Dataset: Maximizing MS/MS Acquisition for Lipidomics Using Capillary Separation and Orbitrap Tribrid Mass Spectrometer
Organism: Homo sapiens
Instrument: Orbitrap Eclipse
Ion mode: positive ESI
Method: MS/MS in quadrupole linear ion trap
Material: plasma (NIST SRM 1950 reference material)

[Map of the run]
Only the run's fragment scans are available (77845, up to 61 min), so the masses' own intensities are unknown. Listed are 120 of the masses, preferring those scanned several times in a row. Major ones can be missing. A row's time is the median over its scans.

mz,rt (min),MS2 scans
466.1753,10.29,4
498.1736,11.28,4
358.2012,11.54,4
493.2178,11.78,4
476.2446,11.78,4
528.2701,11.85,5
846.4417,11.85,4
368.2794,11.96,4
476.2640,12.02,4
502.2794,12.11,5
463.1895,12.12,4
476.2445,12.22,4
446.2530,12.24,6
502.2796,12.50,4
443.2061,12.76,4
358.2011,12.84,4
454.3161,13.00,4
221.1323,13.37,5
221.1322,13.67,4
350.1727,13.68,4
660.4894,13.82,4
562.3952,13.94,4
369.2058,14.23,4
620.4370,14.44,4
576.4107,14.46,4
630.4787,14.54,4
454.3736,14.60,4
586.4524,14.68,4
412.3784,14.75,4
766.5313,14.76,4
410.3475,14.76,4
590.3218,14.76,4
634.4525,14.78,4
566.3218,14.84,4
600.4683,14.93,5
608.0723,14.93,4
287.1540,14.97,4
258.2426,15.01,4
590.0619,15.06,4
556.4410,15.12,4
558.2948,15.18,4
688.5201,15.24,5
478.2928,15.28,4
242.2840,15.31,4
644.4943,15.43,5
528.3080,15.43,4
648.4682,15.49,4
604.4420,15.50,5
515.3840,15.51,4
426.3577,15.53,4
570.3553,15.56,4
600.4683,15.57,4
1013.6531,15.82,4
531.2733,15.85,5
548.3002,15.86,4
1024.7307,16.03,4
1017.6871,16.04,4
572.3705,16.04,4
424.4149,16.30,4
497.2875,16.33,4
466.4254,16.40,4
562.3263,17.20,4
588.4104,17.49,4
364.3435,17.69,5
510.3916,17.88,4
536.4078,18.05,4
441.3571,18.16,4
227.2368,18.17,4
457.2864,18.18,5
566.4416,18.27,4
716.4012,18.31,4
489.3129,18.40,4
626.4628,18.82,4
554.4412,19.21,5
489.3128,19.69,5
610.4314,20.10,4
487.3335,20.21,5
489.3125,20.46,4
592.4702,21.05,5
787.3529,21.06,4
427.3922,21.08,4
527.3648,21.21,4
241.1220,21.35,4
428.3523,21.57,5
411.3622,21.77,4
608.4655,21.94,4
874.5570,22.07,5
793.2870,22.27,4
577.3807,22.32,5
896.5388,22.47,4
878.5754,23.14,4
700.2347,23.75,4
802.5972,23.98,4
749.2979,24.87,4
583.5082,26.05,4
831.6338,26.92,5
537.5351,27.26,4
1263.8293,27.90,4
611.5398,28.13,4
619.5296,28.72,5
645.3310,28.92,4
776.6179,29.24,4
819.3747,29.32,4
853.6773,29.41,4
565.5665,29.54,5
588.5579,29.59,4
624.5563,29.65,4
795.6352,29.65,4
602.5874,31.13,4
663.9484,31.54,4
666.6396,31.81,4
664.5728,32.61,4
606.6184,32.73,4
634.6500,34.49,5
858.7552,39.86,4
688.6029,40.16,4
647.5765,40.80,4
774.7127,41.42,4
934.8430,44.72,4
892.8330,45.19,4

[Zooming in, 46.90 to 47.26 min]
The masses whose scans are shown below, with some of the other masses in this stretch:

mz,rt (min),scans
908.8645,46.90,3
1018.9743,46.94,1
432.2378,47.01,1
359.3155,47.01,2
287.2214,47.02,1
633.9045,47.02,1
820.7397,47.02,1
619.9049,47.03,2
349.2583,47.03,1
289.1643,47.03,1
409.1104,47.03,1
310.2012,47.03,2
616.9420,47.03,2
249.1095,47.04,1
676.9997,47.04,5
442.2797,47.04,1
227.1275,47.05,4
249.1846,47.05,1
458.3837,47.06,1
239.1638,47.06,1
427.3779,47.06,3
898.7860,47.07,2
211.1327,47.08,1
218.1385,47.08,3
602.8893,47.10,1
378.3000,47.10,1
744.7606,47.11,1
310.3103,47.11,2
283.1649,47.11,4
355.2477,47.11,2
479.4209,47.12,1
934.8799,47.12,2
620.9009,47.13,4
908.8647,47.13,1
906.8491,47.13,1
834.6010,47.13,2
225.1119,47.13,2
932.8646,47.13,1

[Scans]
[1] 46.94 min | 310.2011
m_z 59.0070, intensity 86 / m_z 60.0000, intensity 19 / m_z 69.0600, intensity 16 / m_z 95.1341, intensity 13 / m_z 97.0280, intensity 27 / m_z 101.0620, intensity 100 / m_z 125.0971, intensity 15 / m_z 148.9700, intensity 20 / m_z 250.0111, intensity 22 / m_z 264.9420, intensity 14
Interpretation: Best ion formula, uncertain: C17H28NO4+. Much of the strong signal is not assigned to this ion.

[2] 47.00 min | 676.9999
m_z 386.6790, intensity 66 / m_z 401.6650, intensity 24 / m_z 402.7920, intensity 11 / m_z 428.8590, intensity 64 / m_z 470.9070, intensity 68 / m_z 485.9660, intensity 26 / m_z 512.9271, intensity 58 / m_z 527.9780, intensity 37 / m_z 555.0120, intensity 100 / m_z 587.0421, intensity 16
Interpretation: Reads as inorganic or metal-containing ion. Estimated probability 0.65.

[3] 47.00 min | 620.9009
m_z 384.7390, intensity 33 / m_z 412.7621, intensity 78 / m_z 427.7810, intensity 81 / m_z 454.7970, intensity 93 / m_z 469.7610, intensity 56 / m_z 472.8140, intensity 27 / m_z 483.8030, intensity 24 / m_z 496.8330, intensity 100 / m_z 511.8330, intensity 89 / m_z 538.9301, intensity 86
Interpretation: Reads as inorganic or metal-containing ion. Estimated probability 0.65.

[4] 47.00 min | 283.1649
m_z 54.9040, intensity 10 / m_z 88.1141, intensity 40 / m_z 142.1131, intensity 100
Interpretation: Best ion formula, uncertain: C14H23N2O4+. A better scan would help confirm this. Much of the strong signal is not assigned to this ion.

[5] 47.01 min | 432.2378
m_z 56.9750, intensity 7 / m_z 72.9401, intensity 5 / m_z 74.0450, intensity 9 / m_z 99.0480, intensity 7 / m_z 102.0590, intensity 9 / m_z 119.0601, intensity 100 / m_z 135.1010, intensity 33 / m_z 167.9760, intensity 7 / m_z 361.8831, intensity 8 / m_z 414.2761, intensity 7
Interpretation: Unassigned.

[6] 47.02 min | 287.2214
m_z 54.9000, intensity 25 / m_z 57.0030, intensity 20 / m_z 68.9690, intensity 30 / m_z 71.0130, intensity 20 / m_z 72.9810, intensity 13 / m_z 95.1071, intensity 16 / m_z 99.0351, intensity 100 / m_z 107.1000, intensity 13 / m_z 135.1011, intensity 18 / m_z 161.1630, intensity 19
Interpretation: Best ion formula, uncertain: C16H31O4+. Much of the strong signal is not assigned to this ion.

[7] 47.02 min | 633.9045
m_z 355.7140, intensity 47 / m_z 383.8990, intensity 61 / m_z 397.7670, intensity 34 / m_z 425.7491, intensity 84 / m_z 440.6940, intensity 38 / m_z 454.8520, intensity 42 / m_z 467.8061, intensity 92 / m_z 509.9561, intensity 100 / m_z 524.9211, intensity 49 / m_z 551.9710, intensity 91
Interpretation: Reads as inorganic or metal-containing ion. Estimated probability 0.65.

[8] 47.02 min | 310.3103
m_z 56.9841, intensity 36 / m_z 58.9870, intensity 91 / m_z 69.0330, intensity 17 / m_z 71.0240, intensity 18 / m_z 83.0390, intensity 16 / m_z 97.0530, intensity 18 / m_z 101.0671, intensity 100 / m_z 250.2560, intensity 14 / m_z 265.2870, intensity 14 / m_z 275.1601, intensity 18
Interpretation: Best ion formula, uncertain: C20H40NO+. Much of the strong signal is not assigned to this ion.

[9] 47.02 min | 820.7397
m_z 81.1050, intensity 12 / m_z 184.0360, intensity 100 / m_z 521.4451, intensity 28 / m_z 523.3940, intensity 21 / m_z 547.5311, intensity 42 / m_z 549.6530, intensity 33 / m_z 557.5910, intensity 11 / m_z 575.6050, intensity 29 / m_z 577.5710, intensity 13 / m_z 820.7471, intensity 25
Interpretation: Best ion formula, uncertain: C51H98NO6+.

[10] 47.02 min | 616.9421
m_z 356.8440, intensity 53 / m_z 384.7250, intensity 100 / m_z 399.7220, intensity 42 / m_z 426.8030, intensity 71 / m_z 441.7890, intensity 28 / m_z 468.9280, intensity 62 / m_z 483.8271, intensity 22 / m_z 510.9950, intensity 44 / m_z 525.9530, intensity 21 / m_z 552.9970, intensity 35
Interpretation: Reads as inorganic or metal-containing ion. Estimated probability 0.65.

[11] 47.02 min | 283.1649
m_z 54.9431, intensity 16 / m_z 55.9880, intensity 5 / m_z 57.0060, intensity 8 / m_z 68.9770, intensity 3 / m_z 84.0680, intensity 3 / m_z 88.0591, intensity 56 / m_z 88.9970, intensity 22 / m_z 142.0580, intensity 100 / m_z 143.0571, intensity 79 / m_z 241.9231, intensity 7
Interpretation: Best ion formula, uncertain: C14H23N2O4+. A better scan would help confirm this.

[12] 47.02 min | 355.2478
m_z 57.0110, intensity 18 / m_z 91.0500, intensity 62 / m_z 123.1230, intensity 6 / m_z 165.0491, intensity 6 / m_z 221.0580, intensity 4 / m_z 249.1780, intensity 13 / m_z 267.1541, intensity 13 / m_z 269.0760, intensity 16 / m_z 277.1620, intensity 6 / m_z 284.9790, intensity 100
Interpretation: Reads as siloxane background ion. A better scan would help confirm this. Estimated probability 0.93.

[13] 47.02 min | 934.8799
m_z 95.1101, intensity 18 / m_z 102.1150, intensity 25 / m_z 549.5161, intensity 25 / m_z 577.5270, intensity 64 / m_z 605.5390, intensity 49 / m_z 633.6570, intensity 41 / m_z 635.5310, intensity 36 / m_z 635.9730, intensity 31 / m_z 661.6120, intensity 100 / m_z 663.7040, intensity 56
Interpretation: Likely formula C59H112O6 ([M+NH4]+, ion C59H116NO6+).

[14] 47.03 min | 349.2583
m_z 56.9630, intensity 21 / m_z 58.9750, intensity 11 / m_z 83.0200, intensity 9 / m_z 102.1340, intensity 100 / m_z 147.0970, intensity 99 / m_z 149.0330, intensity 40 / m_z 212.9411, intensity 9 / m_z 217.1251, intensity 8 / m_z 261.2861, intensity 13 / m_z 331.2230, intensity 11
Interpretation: Not annotated.

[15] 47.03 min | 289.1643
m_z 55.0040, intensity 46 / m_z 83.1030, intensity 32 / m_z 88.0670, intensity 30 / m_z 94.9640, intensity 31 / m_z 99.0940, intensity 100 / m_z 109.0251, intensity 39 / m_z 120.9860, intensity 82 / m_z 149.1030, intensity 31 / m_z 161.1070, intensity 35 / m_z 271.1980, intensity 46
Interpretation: Not annotated.

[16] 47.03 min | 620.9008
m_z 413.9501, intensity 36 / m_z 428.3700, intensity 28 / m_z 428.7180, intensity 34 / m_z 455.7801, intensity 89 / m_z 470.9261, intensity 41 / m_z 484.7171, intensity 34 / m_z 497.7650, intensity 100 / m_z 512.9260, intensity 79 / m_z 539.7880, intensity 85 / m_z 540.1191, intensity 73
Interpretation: Reads as inorganic or metal-containing ion. Estimated probability 0.65.

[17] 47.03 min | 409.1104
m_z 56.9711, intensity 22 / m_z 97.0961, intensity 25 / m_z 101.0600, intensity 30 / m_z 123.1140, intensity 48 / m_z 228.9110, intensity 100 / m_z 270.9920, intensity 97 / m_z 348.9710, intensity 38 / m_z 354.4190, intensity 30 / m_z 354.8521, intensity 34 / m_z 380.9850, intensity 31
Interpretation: Unknown.

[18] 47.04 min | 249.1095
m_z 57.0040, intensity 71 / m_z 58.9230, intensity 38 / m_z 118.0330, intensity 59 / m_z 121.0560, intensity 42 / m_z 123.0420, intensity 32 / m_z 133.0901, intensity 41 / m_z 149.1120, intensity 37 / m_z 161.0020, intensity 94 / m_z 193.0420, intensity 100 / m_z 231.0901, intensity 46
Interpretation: Best ion formula, uncertain: C12H18NaO4+. Much of the strong signal is not assigned to this ion.

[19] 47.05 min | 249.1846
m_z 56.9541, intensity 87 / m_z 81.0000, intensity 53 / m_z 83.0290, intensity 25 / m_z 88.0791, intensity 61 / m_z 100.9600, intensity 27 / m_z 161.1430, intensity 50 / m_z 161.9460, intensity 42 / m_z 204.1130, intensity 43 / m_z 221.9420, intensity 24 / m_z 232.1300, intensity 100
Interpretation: Not annotated.

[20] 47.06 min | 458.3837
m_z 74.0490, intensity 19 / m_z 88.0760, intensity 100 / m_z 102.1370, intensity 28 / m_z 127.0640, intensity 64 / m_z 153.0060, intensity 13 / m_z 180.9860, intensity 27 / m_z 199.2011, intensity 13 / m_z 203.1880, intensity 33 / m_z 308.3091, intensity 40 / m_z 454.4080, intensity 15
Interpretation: Best ion formula, uncertain: C26H52NO5+.

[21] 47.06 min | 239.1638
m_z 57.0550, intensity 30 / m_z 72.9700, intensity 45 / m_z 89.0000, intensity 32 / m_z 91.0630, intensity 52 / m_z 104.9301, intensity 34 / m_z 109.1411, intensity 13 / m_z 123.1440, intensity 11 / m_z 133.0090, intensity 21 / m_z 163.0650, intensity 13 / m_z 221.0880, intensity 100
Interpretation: No confident match or formula.

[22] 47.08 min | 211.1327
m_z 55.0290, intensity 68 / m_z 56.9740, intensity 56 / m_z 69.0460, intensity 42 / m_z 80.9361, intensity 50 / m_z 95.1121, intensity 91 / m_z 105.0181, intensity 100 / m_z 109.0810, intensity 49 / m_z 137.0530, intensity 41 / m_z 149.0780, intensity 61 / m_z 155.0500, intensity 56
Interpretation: No confident match or formula.

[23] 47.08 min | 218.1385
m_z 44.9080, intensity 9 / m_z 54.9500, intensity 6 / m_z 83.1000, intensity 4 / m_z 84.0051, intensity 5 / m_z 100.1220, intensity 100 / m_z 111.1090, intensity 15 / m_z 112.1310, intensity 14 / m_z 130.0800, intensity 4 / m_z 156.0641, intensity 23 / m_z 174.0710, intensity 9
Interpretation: Best ion formula, uncertain: C10H20NO4+. Much of the strong signal is not assigned to this ion.

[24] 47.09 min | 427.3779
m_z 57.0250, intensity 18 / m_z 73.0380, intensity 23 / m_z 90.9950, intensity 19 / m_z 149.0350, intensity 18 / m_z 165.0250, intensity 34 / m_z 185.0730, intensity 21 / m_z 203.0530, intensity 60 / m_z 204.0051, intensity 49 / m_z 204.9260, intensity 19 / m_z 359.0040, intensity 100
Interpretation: Composition C26H51O4+; not identified further. A better scan would help confirm this. Much of the strong signal is not assigned to this ion.

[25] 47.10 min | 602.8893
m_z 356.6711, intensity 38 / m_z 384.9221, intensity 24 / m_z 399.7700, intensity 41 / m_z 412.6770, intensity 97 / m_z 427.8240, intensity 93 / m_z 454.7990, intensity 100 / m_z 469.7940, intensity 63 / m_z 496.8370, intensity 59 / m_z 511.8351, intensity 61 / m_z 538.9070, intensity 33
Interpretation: Reads as inorganic or metal-containing ion. Estimated probability 0.65.

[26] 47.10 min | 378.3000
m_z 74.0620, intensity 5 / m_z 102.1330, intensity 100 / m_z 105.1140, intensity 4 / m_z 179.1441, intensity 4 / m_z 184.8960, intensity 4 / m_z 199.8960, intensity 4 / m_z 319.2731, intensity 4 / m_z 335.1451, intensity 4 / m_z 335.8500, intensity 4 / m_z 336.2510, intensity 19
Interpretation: Best ion formula, uncertain: C23H40NO3+. Much of the strong signal is not assigned to this ion.

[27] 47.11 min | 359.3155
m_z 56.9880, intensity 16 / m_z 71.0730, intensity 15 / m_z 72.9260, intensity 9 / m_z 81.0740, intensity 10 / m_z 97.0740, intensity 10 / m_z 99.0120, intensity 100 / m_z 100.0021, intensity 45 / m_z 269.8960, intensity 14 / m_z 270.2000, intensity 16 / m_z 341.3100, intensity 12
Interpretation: No annotation.

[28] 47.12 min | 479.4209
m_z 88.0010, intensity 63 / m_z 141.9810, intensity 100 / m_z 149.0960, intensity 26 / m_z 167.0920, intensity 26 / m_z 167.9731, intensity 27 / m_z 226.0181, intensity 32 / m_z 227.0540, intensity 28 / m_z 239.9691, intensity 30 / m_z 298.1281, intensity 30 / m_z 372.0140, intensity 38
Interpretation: Unknown.

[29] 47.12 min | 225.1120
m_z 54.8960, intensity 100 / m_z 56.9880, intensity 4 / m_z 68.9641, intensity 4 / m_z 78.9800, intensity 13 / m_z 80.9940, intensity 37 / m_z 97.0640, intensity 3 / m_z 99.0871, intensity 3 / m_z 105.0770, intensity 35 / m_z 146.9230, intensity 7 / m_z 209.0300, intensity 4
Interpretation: Composition C12H17O4+; not identified further. A better scan would help confirm this. Much of the strong signal is not assigned to this ion.

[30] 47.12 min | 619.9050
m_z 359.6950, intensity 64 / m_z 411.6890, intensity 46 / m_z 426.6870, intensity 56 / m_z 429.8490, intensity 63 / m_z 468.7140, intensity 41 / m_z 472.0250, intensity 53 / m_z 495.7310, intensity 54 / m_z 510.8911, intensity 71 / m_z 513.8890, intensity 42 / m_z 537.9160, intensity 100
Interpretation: Reads as inorganic or metal-containing ion. Estimated probability 0.65.

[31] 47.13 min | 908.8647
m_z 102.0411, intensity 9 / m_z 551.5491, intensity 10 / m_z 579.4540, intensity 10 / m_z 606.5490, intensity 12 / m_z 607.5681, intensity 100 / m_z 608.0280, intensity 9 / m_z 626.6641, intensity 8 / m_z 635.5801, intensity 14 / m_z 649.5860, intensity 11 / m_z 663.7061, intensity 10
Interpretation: Level 3: TG 54:0 | C57H110O6 | [M+NH4]+.

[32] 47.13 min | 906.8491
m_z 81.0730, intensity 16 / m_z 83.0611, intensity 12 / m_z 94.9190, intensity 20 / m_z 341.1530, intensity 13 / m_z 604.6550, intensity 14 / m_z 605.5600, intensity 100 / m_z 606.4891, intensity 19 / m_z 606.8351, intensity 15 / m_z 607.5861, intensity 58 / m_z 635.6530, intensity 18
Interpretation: Best ion formula, uncertain: C57H112NO6+.

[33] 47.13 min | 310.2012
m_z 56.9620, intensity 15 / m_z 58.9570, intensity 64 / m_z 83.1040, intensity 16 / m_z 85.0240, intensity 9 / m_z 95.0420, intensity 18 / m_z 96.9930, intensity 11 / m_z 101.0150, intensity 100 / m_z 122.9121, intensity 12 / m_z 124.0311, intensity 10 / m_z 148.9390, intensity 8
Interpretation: Best ion formula, uncertain: C17H28NO4+. Much of the strong signal is not assigned to this ion.

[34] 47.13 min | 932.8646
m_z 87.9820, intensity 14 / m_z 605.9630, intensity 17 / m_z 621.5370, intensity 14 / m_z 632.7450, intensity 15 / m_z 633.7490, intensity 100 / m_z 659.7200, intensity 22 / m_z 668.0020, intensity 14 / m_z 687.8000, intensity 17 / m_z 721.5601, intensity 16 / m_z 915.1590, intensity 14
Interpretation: Best ion formula, uncertain: C59H114NO6+.

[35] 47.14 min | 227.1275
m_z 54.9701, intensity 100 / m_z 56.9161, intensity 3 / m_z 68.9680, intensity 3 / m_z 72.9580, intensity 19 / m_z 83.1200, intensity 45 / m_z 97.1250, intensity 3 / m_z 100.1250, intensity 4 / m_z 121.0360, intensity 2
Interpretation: Best ion formula, uncertain: C12H19O4+. A better scan would help confirm this. Much of the strong signal is not assigned to this ion.

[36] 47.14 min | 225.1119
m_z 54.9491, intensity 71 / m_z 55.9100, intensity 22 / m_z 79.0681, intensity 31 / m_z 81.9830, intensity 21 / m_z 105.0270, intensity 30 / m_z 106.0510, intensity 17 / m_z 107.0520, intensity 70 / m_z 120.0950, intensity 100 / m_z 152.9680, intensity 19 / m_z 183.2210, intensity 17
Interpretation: Composition C12H17O4+; not identified further. A better scan would help confirm this. Much of the strong signal is not assigned to this ion.

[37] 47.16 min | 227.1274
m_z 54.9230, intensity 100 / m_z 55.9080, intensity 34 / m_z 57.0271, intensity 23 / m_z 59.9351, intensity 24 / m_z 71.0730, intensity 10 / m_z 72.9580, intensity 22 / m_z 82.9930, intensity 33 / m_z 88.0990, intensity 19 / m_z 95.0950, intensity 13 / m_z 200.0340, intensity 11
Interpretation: Best ion formula, uncertain: C12H19O4+. A better scan would help confirm this. Much of the strong signal is not assigned to this ion.

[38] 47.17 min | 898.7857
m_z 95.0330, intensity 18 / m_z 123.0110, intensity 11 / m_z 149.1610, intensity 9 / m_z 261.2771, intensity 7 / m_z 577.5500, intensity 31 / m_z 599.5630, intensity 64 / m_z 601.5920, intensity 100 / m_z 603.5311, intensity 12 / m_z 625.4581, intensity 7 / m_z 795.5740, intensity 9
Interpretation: Composition C57H104NO6+; not identified further. Estimated probability 0.98. Likely class: Glycerolipids.
Fragment ions:
- m/z 603.5311 C39H71O4+
- m/z 601.5920 C41H77O2+
- m/z 599.5630 C40H73NO2+•
- m/z 95.0330 C2H7O4+

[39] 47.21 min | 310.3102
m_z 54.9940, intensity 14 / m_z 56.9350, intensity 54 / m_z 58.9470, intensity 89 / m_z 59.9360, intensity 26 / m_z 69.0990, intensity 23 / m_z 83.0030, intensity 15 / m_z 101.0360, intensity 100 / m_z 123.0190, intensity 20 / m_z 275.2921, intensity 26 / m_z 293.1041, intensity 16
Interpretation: Unknown.

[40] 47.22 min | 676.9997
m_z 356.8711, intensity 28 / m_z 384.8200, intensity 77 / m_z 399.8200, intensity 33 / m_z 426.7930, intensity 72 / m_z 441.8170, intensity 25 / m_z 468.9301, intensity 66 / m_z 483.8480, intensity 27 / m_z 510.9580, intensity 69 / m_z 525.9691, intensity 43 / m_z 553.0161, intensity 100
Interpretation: Reads as inorganic or metal-containing ion. Estimated probability 0.65.

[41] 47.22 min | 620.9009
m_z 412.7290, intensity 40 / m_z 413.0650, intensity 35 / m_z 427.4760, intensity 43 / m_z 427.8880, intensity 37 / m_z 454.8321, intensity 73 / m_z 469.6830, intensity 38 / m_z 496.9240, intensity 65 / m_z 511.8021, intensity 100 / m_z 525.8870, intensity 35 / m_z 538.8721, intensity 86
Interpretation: Reads as inorganic or metal-containing ion. Estimated probability 0.65.

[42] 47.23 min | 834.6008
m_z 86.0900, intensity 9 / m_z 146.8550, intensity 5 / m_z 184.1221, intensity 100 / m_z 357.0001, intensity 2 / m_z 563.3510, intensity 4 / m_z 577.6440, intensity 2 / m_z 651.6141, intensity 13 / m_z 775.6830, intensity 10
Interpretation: Best ion formula, uncertain: C48H85NO8P+. Much of the strong signal is not assigned to this ion.

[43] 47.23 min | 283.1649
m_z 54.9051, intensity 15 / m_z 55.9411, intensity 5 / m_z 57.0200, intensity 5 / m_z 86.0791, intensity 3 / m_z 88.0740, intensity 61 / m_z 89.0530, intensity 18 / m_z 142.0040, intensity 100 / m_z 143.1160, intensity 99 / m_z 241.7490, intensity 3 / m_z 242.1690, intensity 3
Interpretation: Best ion formula, uncertain: C14H23N2O4+. A better scan would help confirm this.

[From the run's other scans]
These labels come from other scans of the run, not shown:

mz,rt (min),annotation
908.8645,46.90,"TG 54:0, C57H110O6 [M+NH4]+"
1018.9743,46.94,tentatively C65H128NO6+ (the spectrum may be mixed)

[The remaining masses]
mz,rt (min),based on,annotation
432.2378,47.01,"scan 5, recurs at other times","no label (perhaps background, or a peak's tail)"
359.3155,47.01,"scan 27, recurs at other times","no label (perhaps background, or a peak's tail)"
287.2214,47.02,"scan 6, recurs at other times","tentatively C16H31O4+ (the spectrum may be mixed) (perhaps background, or a peak's tail)"
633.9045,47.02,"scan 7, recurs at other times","probably an inorganic or metal-containing ion (perhaps background, or a peak's tail)"
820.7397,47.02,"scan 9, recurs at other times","tentatively C51H98NO6+ (perhaps background, or a peak's tail)"
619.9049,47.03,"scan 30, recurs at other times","probably an inorganic or metal-containing ion (perhaps background, or a peak's tail)"
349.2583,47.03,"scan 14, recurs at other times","no label (perhaps background, or a peak's tail)"
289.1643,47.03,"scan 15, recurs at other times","no label (perhaps background, or a peak's tail)"
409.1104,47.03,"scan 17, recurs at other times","no label (perhaps background, or a peak's tail)"
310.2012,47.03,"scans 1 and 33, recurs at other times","tentatively C17H28NO4+ (the spectrum may be mixed) (perhaps background, or a peak's tail)"
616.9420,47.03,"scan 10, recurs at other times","probably an inorganic or metal-containing ion (perhaps background, or a peak's tail)"
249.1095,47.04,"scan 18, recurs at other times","tentatively C12H18NaO4+ (the spectrum may be mixed) (perhaps background, or a peak's tail)"
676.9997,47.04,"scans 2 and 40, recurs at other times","probably an inorganic or metal-containing ion (perhaps background, or a peak's tail)"
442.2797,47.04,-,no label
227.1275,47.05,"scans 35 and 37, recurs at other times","tentatively C12H19O4+ (the spectrum may be mixed) (perhaps background, or a peak's tail)"
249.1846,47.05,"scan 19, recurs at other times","no label (perhaps background, or a peak's tail)"
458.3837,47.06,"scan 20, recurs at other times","tentatively C26H52NO5+ (perhaps background, or a peak's tail)"
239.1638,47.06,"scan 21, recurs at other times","no label (perhaps background, or a peak's tail)"
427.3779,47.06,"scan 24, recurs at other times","probably C26H51O4+ (the spectrum may be mixed) (perhaps background, or a peak's tail)"
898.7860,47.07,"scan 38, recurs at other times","C57H104NO6+ (perhaps background, or a peak's tail)"
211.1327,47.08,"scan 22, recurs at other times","no label (perhaps background, or a peak's tail)"
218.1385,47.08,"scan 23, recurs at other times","tentatively C10H20NO4+ (the spectrum may be mixed) (perhaps background, or a peak's tail)"
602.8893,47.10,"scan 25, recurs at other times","probably an inorganic or metal-containing ion (perhaps background, or a peak's tail)"
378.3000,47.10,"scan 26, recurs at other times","tentatively C23H40NO3+ (the spectrum may be mixed) (perhaps background, or a peak's tail)"
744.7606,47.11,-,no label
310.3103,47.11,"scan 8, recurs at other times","tentatively C20H40NO+ (the spectrum may be mixed) (perhaps background, or a peak's tail)"
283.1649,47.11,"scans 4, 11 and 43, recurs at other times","tentatively C14H23N2O4+ (the spectrum may be mixed) (perhaps background, or a peak's tail)"
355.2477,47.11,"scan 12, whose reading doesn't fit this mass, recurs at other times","no label (perhaps background, or a peak's tail)"
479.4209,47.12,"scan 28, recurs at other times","no label (perhaps background, or a peak's tail)"
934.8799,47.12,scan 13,probably C59H112O6 [M+NH4]+
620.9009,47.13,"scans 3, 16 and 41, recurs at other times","probably an inorganic or metal-containing ion (perhaps background, or a peak's tail)"
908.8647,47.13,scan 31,"TG 54:0, C57H110O6 [M+NH4]+"
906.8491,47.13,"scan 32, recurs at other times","tentatively C57H112NO6+ (perhaps background, or a peak's tail)"
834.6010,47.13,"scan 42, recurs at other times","tentatively C48H85NO8P+ (the spectrum may be mixed) (perhaps background, or a peak's tail)"
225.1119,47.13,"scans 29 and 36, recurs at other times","probably C12H17O4+ (the spectrum may be mixed) (perhaps background, or a peak's tail)"
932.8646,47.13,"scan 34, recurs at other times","tentatively C59H114NO6+ (perhaps background, or a peak's tail)"